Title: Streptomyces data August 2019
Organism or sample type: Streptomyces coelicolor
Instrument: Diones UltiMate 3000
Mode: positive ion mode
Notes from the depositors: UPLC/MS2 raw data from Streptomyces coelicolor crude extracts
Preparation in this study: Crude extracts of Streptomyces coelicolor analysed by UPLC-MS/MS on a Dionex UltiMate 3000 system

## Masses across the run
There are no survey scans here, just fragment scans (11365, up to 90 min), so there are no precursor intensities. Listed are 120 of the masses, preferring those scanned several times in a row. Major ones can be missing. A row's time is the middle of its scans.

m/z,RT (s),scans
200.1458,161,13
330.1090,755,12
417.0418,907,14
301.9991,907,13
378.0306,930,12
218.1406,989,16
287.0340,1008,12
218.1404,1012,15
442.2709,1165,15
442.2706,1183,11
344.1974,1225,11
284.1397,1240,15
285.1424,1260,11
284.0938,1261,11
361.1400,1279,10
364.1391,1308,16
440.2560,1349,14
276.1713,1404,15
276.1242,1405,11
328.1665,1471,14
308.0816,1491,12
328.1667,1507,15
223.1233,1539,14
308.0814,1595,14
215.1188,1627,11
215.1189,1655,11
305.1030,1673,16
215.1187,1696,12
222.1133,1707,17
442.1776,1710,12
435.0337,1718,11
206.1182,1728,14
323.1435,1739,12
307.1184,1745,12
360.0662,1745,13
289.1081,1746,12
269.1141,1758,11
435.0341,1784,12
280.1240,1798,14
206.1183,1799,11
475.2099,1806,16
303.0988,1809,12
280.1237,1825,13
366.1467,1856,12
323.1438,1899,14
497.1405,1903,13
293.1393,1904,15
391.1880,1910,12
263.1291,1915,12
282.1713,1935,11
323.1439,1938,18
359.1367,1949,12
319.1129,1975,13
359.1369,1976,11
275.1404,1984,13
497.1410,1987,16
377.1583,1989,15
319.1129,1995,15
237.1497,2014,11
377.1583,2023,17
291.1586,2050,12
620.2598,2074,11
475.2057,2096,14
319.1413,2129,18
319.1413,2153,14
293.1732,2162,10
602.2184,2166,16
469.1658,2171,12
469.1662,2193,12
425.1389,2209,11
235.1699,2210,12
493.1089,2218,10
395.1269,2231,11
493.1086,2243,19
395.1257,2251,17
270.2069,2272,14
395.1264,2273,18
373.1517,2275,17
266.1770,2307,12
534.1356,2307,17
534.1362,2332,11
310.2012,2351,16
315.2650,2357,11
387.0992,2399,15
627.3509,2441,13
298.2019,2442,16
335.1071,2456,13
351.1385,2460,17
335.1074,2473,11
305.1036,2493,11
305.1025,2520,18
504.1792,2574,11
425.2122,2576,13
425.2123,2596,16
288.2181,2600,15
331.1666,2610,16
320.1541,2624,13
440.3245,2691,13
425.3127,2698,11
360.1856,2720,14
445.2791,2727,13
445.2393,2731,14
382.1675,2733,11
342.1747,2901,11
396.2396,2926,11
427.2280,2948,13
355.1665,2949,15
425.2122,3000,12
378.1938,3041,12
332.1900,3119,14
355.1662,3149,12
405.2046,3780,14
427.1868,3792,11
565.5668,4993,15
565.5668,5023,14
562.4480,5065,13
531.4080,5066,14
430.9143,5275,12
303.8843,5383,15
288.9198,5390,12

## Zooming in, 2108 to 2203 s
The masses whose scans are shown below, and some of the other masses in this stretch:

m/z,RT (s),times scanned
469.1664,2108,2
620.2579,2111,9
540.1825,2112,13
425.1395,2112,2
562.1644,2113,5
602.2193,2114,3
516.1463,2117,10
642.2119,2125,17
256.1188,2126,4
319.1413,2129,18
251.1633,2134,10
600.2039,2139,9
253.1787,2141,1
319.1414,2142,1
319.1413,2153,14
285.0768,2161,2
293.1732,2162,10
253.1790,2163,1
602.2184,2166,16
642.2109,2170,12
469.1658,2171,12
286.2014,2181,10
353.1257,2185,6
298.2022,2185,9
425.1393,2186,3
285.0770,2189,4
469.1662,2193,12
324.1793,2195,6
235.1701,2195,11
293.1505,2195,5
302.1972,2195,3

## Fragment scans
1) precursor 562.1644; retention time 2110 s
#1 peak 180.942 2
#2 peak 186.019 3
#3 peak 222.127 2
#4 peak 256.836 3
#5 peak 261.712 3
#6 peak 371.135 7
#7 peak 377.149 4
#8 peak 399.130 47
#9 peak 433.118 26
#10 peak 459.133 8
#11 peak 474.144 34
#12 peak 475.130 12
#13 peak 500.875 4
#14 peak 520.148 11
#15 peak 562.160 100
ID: Likely formula C27H29N3O7S ([M+Na]+, ion C27H29N3NaO7S+). This ion alone may not settle the call.
Peaks:
- 433.118 = C22H22N2NaO4S+ loss of C5H7NO3
- 520.148 = C25H27N3NaO6S+ loss of C2H2O
- 562.160 = C27H29N3NaO7S+ precursor

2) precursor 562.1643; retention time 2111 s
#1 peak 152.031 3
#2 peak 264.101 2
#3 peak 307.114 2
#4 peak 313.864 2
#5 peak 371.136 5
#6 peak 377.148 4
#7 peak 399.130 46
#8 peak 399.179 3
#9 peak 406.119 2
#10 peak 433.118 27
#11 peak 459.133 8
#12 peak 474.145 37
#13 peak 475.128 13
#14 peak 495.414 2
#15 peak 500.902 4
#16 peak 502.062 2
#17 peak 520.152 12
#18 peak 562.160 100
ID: Likely formula C27H29N3O7S ([M+Na]+, ion C27H29N3NaO7S+). This ion alone may not settle the call.
Peaks:
- 433.118 = C22H22N2NaO4S+ loss of C5H7NO3
- 562.160 = C27H29N3NaO7S+ precursor

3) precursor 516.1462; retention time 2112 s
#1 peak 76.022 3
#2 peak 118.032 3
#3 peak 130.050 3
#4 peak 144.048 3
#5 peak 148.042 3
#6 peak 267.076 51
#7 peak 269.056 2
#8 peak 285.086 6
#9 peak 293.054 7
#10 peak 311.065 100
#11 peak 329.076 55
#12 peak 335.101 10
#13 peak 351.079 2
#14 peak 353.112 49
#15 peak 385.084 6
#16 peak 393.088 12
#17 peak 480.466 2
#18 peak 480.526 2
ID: Tentative composition C24H26N3O8S+.
Peaks:
- 267.076 = C15H11N2O3+
- 285.086 = C15H13N2O4+
- 293.054 = C16H9N2O4+
- 311.065 = C16H11N2O5+
- 329.076 = C16H13N2O6+ loss of C8H13NO2S
- 335.101 = C19H15N2O4+ loss of C5H11NO4S
- 393.088 = C21H17N2O4S+ loss of C3H9NO4

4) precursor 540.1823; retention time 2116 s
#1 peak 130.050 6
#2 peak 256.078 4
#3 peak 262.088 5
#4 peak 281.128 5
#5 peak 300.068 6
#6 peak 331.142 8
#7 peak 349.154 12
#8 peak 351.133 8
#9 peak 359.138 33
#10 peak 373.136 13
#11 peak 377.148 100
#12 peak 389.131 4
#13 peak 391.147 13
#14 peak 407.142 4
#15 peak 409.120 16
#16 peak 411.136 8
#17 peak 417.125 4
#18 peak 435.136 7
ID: Likely formula C27H29N3O7S ([M+H]+, ion C27H30N3O7S+).
Peaks:
- 130.050 = C5H8NO3+
- 256.078 = C15H14NOS+
- 281.128 = C17H17N2O2+
- 331.142 = C21H19N2O2+
- 349.154 = C21H21N2O3+ loss of C6H9NO4S
- 351.133 = C20H19N2O4+ loss of C7H11NO3S
- 359.138 = C22H19N2O3+ loss of C5H11NO4S
- 377.148 = C22H21N2O4+ loss of C5H9NO3S
- 411.136 = C22H23N2O4S+ loss of C5H7NO3
- 417.125 = C24H21N2O3S+ loss of C3H9NO4

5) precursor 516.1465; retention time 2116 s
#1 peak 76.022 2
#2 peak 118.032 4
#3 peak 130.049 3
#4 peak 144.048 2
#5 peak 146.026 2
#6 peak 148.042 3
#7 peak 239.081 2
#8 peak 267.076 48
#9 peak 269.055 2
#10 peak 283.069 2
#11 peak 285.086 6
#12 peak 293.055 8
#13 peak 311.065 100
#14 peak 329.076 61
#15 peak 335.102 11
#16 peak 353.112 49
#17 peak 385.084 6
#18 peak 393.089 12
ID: Tentative composition C24H26N3O8S+.
Peaks:
- 267.076 = C15H11N2O3+
- 285.086 = C15H13N2O4+
- 293.055 = C16H9N2O4+
- 311.065 = C16H11N2O5+
- 329.076 = C16H13N2O6+ loss of C8H13NO2S
- 335.102 = C19H15N2O4+ loss of C5H11NO4S
- 393.089 = C21H17N2O4S+ loss of C3H9NO4

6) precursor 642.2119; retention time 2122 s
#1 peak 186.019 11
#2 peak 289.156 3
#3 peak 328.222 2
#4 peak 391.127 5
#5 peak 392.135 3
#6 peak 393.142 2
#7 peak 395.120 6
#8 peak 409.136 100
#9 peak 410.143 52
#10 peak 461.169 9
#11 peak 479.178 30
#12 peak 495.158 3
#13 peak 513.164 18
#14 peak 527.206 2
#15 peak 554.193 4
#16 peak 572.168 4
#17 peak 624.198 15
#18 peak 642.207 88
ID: Tentative composition C29H37N3NaO10S+.
Peaks:
- 513.164 = C24H30N2NaO7S+ loss of C5H7NO3
- 624.198 = C29H35N3NaO9S+ loss of H2O
- 642.207 = C29H37N3NaO10S+ precursor

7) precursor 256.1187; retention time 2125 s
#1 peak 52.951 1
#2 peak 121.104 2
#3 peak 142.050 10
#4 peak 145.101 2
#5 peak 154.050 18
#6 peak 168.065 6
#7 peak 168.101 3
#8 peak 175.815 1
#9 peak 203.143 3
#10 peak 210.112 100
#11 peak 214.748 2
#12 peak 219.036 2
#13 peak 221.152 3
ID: Likely formula C12H17NO5 ([M+H]+, ion C12H18NO5+). Likely class: Carboxylic acids and derivatives.
Peaks:
- 142.050 = C6H8NO3+ loss of C6H10O2
- 154.050 = C7H8NO3+ loss of C5H10O2
- 168.065 = C8H10NO3+ loss of C4H8O2
- 210.112 = C11H16NO3+ loss of CH2O2

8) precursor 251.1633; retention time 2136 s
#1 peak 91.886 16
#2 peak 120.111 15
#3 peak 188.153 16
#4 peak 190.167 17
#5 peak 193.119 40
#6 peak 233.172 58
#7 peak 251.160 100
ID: Tentative composition C15H23O3+. May be an in-source fragment.

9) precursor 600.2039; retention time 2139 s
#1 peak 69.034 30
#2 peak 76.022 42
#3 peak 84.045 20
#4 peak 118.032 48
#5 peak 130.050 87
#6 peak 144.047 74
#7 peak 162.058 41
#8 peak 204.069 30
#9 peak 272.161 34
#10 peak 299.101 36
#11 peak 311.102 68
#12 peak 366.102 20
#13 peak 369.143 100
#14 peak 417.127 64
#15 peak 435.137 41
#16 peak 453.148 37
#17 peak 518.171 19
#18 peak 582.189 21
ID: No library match. Formula: undetermined. Precursor loses H2O to 582.189. Low-mass fragments fit 130.050 C5H8NO3+, 84.045 C4H6NO+.

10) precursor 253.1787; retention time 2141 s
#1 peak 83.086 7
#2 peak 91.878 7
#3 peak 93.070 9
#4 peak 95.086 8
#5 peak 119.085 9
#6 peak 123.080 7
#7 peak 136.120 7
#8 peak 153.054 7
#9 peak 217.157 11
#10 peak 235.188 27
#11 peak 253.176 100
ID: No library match. Formula: undetermined. Precursor loses 2 H2O to 217.157. Low-mass fragments fit 119.085 C9H11+, 95.086 C7H11+, 93.070 C7H9+, 83.086 C6H11+.

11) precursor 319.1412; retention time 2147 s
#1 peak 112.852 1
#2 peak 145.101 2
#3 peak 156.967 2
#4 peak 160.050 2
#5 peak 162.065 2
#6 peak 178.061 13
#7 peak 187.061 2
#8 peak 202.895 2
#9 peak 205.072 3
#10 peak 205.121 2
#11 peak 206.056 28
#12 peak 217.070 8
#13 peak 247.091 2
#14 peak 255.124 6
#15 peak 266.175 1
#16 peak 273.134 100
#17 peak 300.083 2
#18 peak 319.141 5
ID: Likely formula C15H18N4O4 ([M+H]+, ion C15H19N4O4+). Likely class: Carboxylic acids and derivatives.
Structure candidates for C15H18N4O4 [M+H]+, most likely first:
- CCC(C)C(NC(=O)c1ccc2nc(C)[nH]c(=O)c2n1)C(=O)O (in silico), p=0.15
- other, p=0.85
Peaks:
- 178.061 = C8H8N3O2+ loss of C7H11NO2
- 206.056 = C9H8N3O3+ loss of C6H11NO
- 217.070 = C10H9N4O2+ loss of C5H10O2
- 255.124 = C14H15N4O+ loss of CH2O2 + H2O
- 273.134 = C14H17N4O2+ loss of CH2O2
- 319.141 = C15H19N4O4+ precursor

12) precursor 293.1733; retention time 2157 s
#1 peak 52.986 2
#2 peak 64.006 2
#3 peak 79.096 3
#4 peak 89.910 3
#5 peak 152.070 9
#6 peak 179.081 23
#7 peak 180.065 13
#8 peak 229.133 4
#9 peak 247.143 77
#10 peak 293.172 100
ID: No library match. Formula: undetermined.

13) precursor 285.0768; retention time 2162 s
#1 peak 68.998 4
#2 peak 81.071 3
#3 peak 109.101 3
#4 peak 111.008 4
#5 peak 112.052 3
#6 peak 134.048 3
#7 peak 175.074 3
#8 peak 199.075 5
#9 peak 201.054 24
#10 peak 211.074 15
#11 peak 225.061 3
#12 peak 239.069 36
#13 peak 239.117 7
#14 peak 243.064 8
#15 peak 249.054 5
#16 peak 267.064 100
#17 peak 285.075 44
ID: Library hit: 2-(4,5-dihydroxy-2-methylnaphthalen-1-yl)-6-hydroxypyran-4-one; C16H12O5; [M+H]+; Cc1cc(O)c2c(O)cccc2c1-c1cc(=O)cc(O)o1. Alternative with the same formula: Dehydromutactin (Cc1cc(O)c2c(O)cccc2c1-c1cc(O)cc(=O)o1). Belongs to Benzenoids / Naphthalenes.
Peaks:
- 68.998 = C3HO2+
- 111.008 = C5H3O3+ loss of C11H10O2
- 199.075 = C13H11O2+ loss of C3H2O3
- 201.054 = C12H9O3+ loss of C4H4O2
- 211.074 = C14H11O2+ loss of C2H2O3
- 239.069 = C15H11O3+ loss of CH2O2
- 243.064 = C14H11O4+ loss of C2H2O
- 249.054 = C16H9O3+ loss of 2 H2O
- 267.064 = C16H11O4+ loss of H2O
- 285.075 = C16H13O5+ precursor

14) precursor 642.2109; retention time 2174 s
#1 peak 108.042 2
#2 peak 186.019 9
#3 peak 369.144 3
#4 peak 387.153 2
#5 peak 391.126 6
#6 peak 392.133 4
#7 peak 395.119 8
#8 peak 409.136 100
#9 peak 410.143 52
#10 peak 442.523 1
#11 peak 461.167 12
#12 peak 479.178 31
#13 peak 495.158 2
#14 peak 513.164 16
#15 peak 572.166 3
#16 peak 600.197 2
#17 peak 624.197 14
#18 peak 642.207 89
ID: Tentative composition C29H37N3NaO10S+.
Peaks:
- 513.164 = C24H30N2NaO7S+ loss of C5H7NO3
- 624.197 = C29H35N3NaO9S+ loss of H2O
- 642.207 = C29H37N3NaO10S+ precursor

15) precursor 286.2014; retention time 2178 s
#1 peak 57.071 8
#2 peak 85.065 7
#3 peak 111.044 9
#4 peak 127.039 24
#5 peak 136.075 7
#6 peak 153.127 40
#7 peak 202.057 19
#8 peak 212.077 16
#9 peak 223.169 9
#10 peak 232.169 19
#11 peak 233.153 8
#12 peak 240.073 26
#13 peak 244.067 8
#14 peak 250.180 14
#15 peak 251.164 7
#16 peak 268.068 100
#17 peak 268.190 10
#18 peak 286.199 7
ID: Tentative composition C15H28NO4+. Much of the strong signal is not assigned to this ion.

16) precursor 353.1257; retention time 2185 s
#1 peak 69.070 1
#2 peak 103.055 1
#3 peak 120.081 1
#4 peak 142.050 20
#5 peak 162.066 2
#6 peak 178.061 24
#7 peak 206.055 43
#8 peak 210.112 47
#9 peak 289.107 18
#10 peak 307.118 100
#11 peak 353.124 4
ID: Likely formula C18H16N4O4 ([M+H]+, ion C18H17N4O4+).
Peaks:
- 142.050 = C6H8NO3+
- 178.061 = C8H8N3O2+ loss of C10H9NO2
- 206.055 = C9H8N3O3+ loss of C9H9NO
- 289.107 = C17H13N4O+ loss of CH2O2 + H2O
- 307.118 = C17H15N4O2+ loss of CH2O2
- 353.124 = C18H17N4O4+ precursor

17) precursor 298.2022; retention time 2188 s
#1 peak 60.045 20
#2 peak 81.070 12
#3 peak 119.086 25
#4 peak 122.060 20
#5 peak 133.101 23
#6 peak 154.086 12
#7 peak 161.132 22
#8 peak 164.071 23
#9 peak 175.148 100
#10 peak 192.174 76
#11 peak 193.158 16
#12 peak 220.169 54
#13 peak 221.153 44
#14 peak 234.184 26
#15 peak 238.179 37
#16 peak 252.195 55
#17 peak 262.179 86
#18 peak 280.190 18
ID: Likely formula C16H27NO4 ([M+H]+, ion C16H28NO4+).
Peaks:
- 60.045 = C2H6NO+
- 81.070 = C6H9+
- 119.086 = C9H11+ loss of C7H17NO4
- 122.060 = C7H8NO+ loss of C9H20O3
- 133.101 = C10H13+ loss of C6H15NO4
- 154.086 = C8H12NO2+ loss of C8H16O2
- 161.132 = C12H17+ loss of C4H11NO4
- 175.148 = C13H19+ loss of C3H9NO4
- 192.174 = C13H22N+ loss of C3H6O4
- 193.158 = C13H21O+ loss of C3H7NO3
- 220.169 = C14H22NO+ loss of C2H6O3
- 221.153 = C14H21O2+ loss of C2H7NO2
- 234.184 = C15H24NO+ loss of CH2O2 + H2O
- 238.179 = C14H24NO2+ loss of C2H4O2
- 252.195 = C15H26NO2+ loss of CH2O2
- 262.179 = C16H24NO2+ loss of 2 H2O
- 280.190 = C16H26NO3+ loss of H2O

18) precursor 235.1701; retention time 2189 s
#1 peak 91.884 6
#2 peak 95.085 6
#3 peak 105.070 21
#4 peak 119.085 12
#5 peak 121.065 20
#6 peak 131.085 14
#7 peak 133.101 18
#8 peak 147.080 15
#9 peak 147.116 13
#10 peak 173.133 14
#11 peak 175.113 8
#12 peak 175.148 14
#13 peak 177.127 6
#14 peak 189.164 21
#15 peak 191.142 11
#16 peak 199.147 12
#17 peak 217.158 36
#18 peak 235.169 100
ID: Composition C15H23O2+; not identified further. Likely class: Prenol lipids.
Structure candidates for C15H22O2 [M+H]+, most likely first:
- 4-hydroxy-2,6,9,9-tetramethylcycloundeca-2,6,10-trien-1-one, CC1=CCC(C)(C)C=CC(=O)C(C)=CC(O)C1, p=0.27
- other, p=0.73
Peaks:
- 95.085 = C7H11+ loss of C8H12O2
- 105.070 = C8H9+ loss of C7H14O2
- 119.085 = C9H11+ loss of C6H12O2
- 121.065 = C8H9O+ loss of C7H14O
- 131.085 = C10H11+ loss of C5H12O2
- 133.101 = C10H13+ loss of C5H10O2
- 147.080 = C10H11O+ loss of C5H12O
- 147.116 = C11H15+ loss of C4H8O2
- 173.133 = C13H17+ loss of C2H6O2
- 175.113 = C12H15O+ loss of C3H8O
- 175.148 = C13H19+ loss of C2H4O2
- 177.127 = C12H17O+ loss of C3H6O
- 189.164 = C14H21+ loss of CH2O2
- 191.142 = C13H19O+ loss of C2H4O
- 199.147 = C15H19+ loss of 2 H2O
- 217.158 = C15H21O+ loss of H2O
- 235.169 = C15H23O2+ precursor

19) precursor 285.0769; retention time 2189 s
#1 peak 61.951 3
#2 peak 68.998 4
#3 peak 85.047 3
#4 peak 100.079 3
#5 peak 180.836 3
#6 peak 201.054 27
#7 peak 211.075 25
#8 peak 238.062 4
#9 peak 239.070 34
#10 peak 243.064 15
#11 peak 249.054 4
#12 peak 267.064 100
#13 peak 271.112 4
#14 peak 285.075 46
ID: 2-(4,5-dihydroxy-2-methylnaphthalen-1-yl)-6-hydroxypyran-4-one, C16H12O5, [M+H]+, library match (level 2). SMILES Cc1cc(O)c2c(O)cccc2c1-c1cc(=O)cc(O)o1 The isomer Dehydromutactin (Cc1cc(O)c2c(O)cccc2c1-c1cc(O)cc(=O)o1) fits about as well. Class: Naphthalenes.
Peaks:
- 68.998 = C3HO2+
- 201.054 = C12H9O3+ loss of C4H4O2
- 211.075 = C14H11O2+ loss of C2H2O3
- 239.070 = C15H11O3+ loss of CH2O2
- 243.064 = C14H11O4+ loss of C2H2O
- 249.054 = C16H9O3+ loss of 2 H2O
- 267.064 = C16H11O4+ loss of H2O
- 285.075 = C16H13O5+ precursor

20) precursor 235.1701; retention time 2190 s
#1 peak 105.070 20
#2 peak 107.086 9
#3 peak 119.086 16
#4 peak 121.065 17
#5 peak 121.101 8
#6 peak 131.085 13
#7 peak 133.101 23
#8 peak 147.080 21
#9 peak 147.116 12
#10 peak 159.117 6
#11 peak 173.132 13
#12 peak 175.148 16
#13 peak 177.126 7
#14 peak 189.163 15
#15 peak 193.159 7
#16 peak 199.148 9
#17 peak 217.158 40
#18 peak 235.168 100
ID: Composition C15H23O2+; not identified further. Likely class: Prenol lipids.
Peaks:
- 105.070 = C8H9+ loss of C7H14O2
- 107.086 = C8H11+ loss of C7H12O2
- 119.086 = C9H11+ loss of C6H12O2
- 121.065 = C8H9O+ loss of C7H14O
- 121.101 = C9H13+ loss of C6H10O2
- 131.085 = C10H11+ loss of C5H12O2
- 133.101 = C10H13+ loss of C5H10O2
- 147.080 = C10H11O+ loss of C5H12O
- 147.116 = C11H15+ loss of C4H8O2
- 159.117 = C12H15+ loss of C3H8O2
- 173.132 = C13H17+ loss of C2H6O2
- 175.148 = C13H19+ loss of C2H4O2
- 177.126 = C12H17O+ loss of C3H6O
- 189.163 = C14H21+ loss of CH2O2
- 193.159 = C13H21O+ loss of C2H2O
- 199.148 = C15H19+ loss of 2 H2O
- 217.158 = C15H21O+ loss of H2O
- 235.168 = C15H23O2+ precursor

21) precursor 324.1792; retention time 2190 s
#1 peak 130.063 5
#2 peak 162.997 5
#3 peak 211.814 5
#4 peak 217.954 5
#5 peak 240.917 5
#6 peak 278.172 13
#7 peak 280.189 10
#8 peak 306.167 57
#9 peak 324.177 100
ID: Tentative composition C15H27NNaO5+.
Peaks:
- 130.063 = C7H9NNa+ loss of C8H18O5
- 278.172 = C14H25NNaO3+ loss of CH2O2
- 280.189 = C14H27NNaO3+ loss of CO2
- 306.167 = C15H25NNaO4+ loss of H2O
- 324.177 = C15H27NNaO5+ precursor

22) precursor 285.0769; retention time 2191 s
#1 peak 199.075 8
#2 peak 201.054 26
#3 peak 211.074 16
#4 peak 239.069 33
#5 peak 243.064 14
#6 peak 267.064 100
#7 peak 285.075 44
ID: [M+H]+ of 2-(4,5-dihydroxy-2-methylnaphthalen-1-yl)-6-hydroxypyran-4-one (C16H12O5); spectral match. Cc1cc(O)c2c(O)cccc2c1-c1cc(=O)cc(O)o1 Could also be Dehydromutactin (Cc1cc(O)c2c(O)cccc2c1-c1cc(O)cc(=O)o1). Class: Naphthalenes.
Peaks:
- 199.075 = C13H11O2+ loss of C3H2O3
- 201.054 = C12H9O3+ loss of C4H4O2
- 211.074 = C14H11O2+ loss of C2H2O3
- 239.069 = C15H11O3+ loss of CH2O2
- 243.064 = C14H11O4+ loss of C2H2O
- 267.064 = C16H11O4+ loss of H2O
- 285.075 = C16H13O5+ precursor

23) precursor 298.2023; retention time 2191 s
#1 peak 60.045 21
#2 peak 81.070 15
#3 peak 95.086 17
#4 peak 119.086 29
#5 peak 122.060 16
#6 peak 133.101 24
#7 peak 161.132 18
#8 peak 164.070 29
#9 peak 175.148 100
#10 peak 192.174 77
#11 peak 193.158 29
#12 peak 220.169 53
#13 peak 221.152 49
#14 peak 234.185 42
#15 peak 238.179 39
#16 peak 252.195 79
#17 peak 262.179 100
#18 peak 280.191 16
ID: Likely formula C16H27NO4 ([M+H]+, ion C16H28NO4+).
Peaks:
- 60.045 = C2H6NO+
- 81.070 = C6H9+
- 95.086 = C7H11+
- 119.086 = C9H11+ loss of C7H17NO4
- 122.060 = C7H8NO+ loss of C9H20O3
- 133.101 = C10H13+ loss of C6H15NO4
- 161.132 = C12H17+ loss of C4H11NO4
- 175.148 = C13H19+ loss of C3H9NO4
- 192.174 = C13H22N+ loss of C3H6O4
- 193.158 = C13H21O+ loss of C3H7NO3
- 220.169 = C14H22NO+ loss of C2H6O3
- 221.152 = C14H21O2+ loss of C2H7NO2
- 234.185 = C15H24NO+ loss of CH2O2 + H2O
- 238.179 = C14H24NO2+ loss of C2H4O2
- 252.195 = C15H26NO2+ loss of CH2O2
- 262.179 = C16H24NO2+ loss of 2 H2O
- 280.191 = C16H26NO3+ loss of H2O

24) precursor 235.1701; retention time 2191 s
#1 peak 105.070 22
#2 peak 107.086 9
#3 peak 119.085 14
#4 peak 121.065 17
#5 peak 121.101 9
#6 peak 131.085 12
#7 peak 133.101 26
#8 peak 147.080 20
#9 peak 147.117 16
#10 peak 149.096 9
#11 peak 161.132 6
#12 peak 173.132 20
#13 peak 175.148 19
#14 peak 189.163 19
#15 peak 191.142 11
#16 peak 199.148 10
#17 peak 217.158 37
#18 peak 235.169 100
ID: Composition C15H23O2+; not identified further. Likely class: Prenol lipids.
Structure candidates for C15H22O2 [M+H]+, most likely first:
- 4-hydroxy-2,6,9,9-tetramethylcycloundeca-2,6,10-trien-1-one, CC1=CCC(C)(C)C=CC(=O)C(C)=CC(O)C1, p=0.17
- Polygodial, CC1(C)CCCC2(C)C(C=O)C(C=O)=CCC12, p=0.04
- other, p=0.79
Peaks:
- 105.070 = C8H9+ loss of C7H14O2
- 107.086 = C8H11+ loss of C7H12O2
- 119.085 = C9H11+ loss of C6H12O2
- 121.065 = C8H9O+ loss of C7H14O
- 121.101 = C9H13+ loss of C6H10O2
- 131.085 = C10H11+ loss of C5H12O2
- 133.101 = C10H13+ loss of C5H10O2
- 147.080 = C10H11O+ loss of C5H12O
- 147.117 = C11H15+ loss of C4H8O2
- 149.096 = C10H13O+ loss of C5H10O
- 161.132 = C12H17+ loss of C3H6O2
- 173.132 = C13H17+ loss of C2H6O2
- 175.148 = C13H19+ loss of C2H4O2
- 189.163 = C14H21+ loss of CH2O2
- 191.142 = C13H19O+ loss of C2H4O
- 199.148 = C15H19+ loss of 2 H2O
- 217.158 = C15H21O+ loss of H2O
- 235.169 = C15H23O2+ precursor

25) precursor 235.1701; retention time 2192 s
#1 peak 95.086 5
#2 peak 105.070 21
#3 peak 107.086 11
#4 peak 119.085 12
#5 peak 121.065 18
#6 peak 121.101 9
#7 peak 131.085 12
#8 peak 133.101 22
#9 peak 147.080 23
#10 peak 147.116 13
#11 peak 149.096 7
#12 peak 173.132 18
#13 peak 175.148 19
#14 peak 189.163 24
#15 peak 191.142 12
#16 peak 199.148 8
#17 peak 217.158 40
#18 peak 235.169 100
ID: Composition C15H23O2+; not identified further. Likely class: Prenol lipids.
Structure candidates for C15H22O2 [M+H]+, most likely first:
- 4-hydroxy-2,6,9,9-tetramethylcycloundeca-2,6,10-trien-1-one, CC1=CCC(C)(C)C=CC(=O)C(C)=CC(O)C1, p=0.17
- Polygodial, CC1(C)CCCC2(C)C(C=O)C(C=O)=CCC12, p=0.05
- C=C(C)C1CC(=O)C2=CCC(O)C(C)C2(C)C1, p=0.03
- other, p=0.75
Peaks:
- 95.086 = C7H11+ loss of C8H12O2
- 105.070 = C8H9+ loss of C7H14O2
- 107.086 = C8H11+ loss of C7H12O2
- 119.085 = C9H11+ loss of C6H12O2
- 121.065 = C8H9O+ loss of C7H14O
- 121.101 = C9H13+ loss of C6H10O2
- 131.085 = C10H11+ loss of C5H12O2
- 133.101 = C10H13+ loss of C5H10O2
- 147.080 = C10H11O+ loss of C5H12O
- 147.116 = C11H15+ loss of C4H8O2
- 149.096 = C10H13O+ loss of C5H10O
- 173.132 = C13H17+ loss of C2H6O2
- 175.148 = C13H19+ loss of C2H4O2
- 189.163 = C14H21+ loss of CH2O2
- 191.142 = C13H19O+ loss of C2H4O
- 199.148 = C15H19+ loss of 2 H2O
- 217.158 = C15H21O+ loss of H2O
- 235.169 = C15H23O2+ precursor

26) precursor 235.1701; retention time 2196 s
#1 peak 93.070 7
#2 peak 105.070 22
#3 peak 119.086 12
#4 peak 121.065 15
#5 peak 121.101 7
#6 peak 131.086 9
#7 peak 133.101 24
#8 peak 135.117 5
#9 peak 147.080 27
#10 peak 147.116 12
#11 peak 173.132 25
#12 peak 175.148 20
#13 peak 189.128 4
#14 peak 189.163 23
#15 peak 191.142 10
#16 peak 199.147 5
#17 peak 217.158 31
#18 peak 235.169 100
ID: Likely formula C15H22O2 ([M+H]+, ion C15H23O2+). Likely class: Prenol lipids.
Structure candidates for C15H22O2 [M+H]+, most likely first:
- Polygodial, CC1(C)CCCC2(C)C(C=O)C(C=O)=CCC12, p=0.34
- other, p=0.66
Peaks:
- 93.070 = C7H9+ loss of C8H14O2
- 105.070 = C8H9+ loss of C7H14O2
- 119.086 = C9H11+ loss of C6H12O2
- 121.065 = C8H9O+ loss of C7H14O
- 121.101 = C9H13+ loss of C6H10O2
- 131.086 = C10H11+ loss of C5H12O2
- 133.101 = C10H13+ loss of C5H10O2
- 135.117 = C10H15+ loss of C5H8O2
- 147.080 = C10H11O+ loss of C5H12O
- 147.116 = C11H15+ loss of C4H8O2
- 173.132 = C13H17+ loss of C2H6O2
- 175.148 = C13H19+ loss of C2H4O2
- 189.128 = C13H17O+ loss of C2H6O
- 189.163 = C14H21+ loss of CH2O2
- 191.142 = C13H19O+ loss of C2H4O
- 199.147 = C15H19+ loss of 2 H2O
- 217.158 = C15H21O+ loss of H2O
- 235.169 = C15H23O2+ precursor

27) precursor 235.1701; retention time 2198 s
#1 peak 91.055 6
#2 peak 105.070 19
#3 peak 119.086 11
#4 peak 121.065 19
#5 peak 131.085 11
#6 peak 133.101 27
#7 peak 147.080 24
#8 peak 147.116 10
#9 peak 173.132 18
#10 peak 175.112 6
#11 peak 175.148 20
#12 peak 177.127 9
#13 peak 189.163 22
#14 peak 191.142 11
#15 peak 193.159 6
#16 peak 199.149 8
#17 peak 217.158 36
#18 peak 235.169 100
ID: Composition C15H23O2+; not identified further. Likely class: Prenol lipids.
Structure candidates for C15H22O2 [M+H]+, most likely first:
- 4-hydroxy-2,6,9,9-tetramethylcycloundeca-2,6,10-trien-1-one, CC1=CCC(C)(C)C=CC(=O)C(C)=CC(O)C1, p=0.06
- Polygodial, CC1(C)CCCC2(C)C(C=O)C(C=O)=CCC12, p=0.05
- other, p=0.89
Peaks:
- 91.055 = C7H7+ loss of C8H16O2
- 105.070 = C8H9+ loss of C7H14O2
- 119.086 = C9H11+ loss of C6H12O2
- 121.065 = C8H9O+ loss of C7H14O
- 131.085 = C10H11+ loss of C5H12O2
- 133.101 = C10H13+ loss of C5H10O2
- 147.080 = C10H11O+ loss of C5H12O
- 147.116 = C11H15+ loss of C4H8O2
- 173.132 = C13H17+ loss of C2H6O2
- 175.112 = C12H15O+ loss of C3H8O
- 175.148 = C13H19+ loss of C2H4O2
- 177.127 = C12H17O+ loss of C3H6O
- 189.163 = C14H21+ loss of CH2O2
- 191.142 = C13H19O+ loss of C2H4O
- 193.159 = C13H21O+ loss of C2H2O
- 199.149 = C15H19+ loss of 2 H2O
- 217.158 = C15H21O+ loss of H2O
- 235.169 = C15H23O2+ precursor

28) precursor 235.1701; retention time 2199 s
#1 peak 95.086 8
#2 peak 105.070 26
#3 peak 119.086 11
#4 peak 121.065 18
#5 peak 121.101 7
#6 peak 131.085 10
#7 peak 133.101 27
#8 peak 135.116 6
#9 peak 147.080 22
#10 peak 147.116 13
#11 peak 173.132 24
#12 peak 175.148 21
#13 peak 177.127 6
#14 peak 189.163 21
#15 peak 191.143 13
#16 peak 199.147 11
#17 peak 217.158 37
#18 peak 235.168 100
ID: Composition C15H23O2+; not identified further. Likely class: Prenol lipids.
Peaks:
- 95.086 = C7H11+ loss of C8H12O2
- 105.070 = C8H9+ loss of C7H14O2
- 119.086 = C9H11+ loss of C6H12O2
- 121.065 = C8H9O+ loss of C7H14O
- 121.101 = C9H13+ loss of C6H10O2
- 131.085 = C10H11+ loss of C5H12O2
- 133.101 = C10H13+ loss of C5H10O2
- 135.116 = C10H15+ loss of C5H8O2
- 147.080 = C10H11O+ loss of C5H12O
- 147.116 = C11H15+ loss of C4H8O2
- 173.132 = C13H17+ loss of C2H6O2
- 175.148 = C13H19+ loss of C2H4O2
- 177.127 = C12H17O+ loss of C3H6O
- 189.163 = C14H21+ loss of CH2O2
- 191.143 = C13H19O+ loss of C2H4O
- 199.147 = C15H19+ loss of 2 H2O
- 217.158 = C15H21O+ loss of H2O
- 235.168 = C15H23O2+ precursor

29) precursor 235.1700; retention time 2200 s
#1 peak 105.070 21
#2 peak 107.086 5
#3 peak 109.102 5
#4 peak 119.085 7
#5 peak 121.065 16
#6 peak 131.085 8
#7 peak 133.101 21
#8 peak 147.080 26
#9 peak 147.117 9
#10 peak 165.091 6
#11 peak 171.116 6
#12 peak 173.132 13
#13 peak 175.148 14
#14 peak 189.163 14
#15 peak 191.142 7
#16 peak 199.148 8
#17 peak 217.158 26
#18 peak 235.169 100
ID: Likely formula C15H22O2 ([M+H]+, ion C15H23O2+).
Structure candidates for C15H22O2 [M+H]+, most likely first:
- Polygodial, CC1(C)CCCC2(C)C(C=O)C(C=O)=CCC12, p=0.16
- other, p=0.84
Peaks:
- 105.070 = C8H9+ loss of C7H14O2
- 107.086 = C8H11+ loss of C7H12O2
- 109.102 = C8H13+ loss of C7H10O2
- 119.085 = C9H11+ loss of C6H12O2
- 121.065 = C8H9O+ loss of C7H14O
- 131.085 = C10H11+ loss of C5H12O2
- 133.101 = C10H13+ loss of C5H10O2
- 147.080 = C10H11O+ loss of C5H12O
- 147.117 = C11H15+ loss of C4H8O2
- 165.091 = C10H13O2+ loss of C5H10
- 171.116 = C13H15+
- 173.132 = C13H17+ loss of C2H6O2
- 175.148 = C13H19+ loss of C2H4O2
- 189.163 = C14H21+ loss of CH2O2
- 191.142 = C13H19O+ loss of C2H4O
- 199.148 = C15H19+ loss of 2 H2O
- 217.158 = C15H21O+ loss of H2O
- 235.169 = C15H23O2+ precursor

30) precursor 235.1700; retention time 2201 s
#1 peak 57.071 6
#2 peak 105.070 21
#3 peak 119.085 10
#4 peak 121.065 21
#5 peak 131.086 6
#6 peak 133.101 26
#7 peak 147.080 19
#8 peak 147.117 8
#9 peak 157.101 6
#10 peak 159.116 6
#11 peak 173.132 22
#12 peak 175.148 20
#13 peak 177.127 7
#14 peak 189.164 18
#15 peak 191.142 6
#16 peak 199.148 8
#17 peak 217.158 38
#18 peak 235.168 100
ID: Composition C15H23O2+; not identified further. Likely class: Prenol lipids.
Structure candidates for C15H22O2 [M+H]+, most likely first:
- 4-hydroxy-2,6,9,9-tetramethylcycloundeca-2,6,10-trien-1-one, CC1=CCC(C)(C)C=CC(=O)C(C)=CC(O)C1, p=0.17
- Polygodial, CC1(C)CCCC2(C)C(C=O)C(C=O)=CCC12, p=0.03
- other, p=0.80
Peaks:
- 57.071 = C4H9+ loss of C11H14O2
- 105.070 = C8H9+ loss of C7H14O2
- 119.085 = C9H11+ loss of C6H12O2
- 121.065 = C8H9O+ loss of C7H14O
- 131.086 = C10H11+ loss of C5H12O2
- 133.101 = C10H13+ loss of C5H10O2
- 147.080 = C10H11O+ loss of C5H12O
- 147.117 = C11H15+ loss of C4H8O2
- 157.101 = C12H13+
- 159.116 = C12H15+ loss of C3H8O2
- 173.132 = C13H17+ loss of C2H6O2
- 175.148 = C13H19+ loss of C2H4O2
- 177.127 = C12H17O+ loss of C3H6O
- 189.164 = C14H21+ loss of CH2O2
- 191.142 = C13H19O+ loss of C2H4O
- 199.148 = C15H19+ loss of 2 H2O
- 217.158 = C15H21O+ loss of H2O
- 235.168 = C15H23O2+ precursor

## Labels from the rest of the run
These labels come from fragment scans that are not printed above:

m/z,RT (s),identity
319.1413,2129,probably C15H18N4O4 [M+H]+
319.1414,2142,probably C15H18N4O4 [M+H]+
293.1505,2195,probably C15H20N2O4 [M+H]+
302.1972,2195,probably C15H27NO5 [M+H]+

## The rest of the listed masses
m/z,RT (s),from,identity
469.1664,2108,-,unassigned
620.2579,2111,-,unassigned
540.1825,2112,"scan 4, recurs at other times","probably C27H29N3O7S [M+H]+ (perhaps background, or a peak's tail)"
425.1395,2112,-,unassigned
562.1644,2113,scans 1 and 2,probably C27H29N3O7S [M+Na]+
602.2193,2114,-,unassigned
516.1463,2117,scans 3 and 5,tentatively C24H26N3O8S+
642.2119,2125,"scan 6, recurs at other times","tentatively C29H37N3NaO10S+ (perhaps background, or a peak's tail)"
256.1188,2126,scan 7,probably C12H17NO5 [M+H]+
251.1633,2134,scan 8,tentatively C15H23O3+
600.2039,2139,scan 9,unassigned
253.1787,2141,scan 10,unassigned
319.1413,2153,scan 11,probably C15H18N4O4 [M+H]+
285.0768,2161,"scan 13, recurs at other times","putatively 2-(4,5-dihydroxy-2-methylnaphthalen-1-yl)-6-hydroxypyran-4-one or an isomer, C16H12O5 [M+H]+ (perhaps background, or a peak's tail)"
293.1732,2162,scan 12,unassigned
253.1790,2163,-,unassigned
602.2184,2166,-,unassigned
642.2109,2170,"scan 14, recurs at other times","tentatively C29H37N3NaO10S+ (perhaps background, or a peak's tail)"
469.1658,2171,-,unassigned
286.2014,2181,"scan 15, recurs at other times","tentatively C15H28NO4+ (the spectrum may be mixed) (perhaps background, or a peak's tail)"
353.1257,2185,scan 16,probably C18H16N4O4 [M+H]+
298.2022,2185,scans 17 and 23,probably C16H27NO4 [M+H]+
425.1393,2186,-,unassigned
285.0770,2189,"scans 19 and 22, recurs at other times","putatively 2-(4,5-dihydroxy-2-methylnaphthalen-1-yl)-6-hydroxypyran-4-one or an isomer, C16H12O5 [M+H]+ (perhaps background, or a peak's tail)"
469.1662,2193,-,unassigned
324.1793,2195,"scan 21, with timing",probably [M+Na]+ of the molecule that gives 302.1972 (C15H27NO5)
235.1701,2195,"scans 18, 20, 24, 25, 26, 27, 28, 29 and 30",probably C15H22O2 [M+H]+

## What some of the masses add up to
- At 2195 s, 2 masses probably come from one molecule, C15H27NO5: 302.1972 [M+H]+ and 324.1793 [M+Na]+.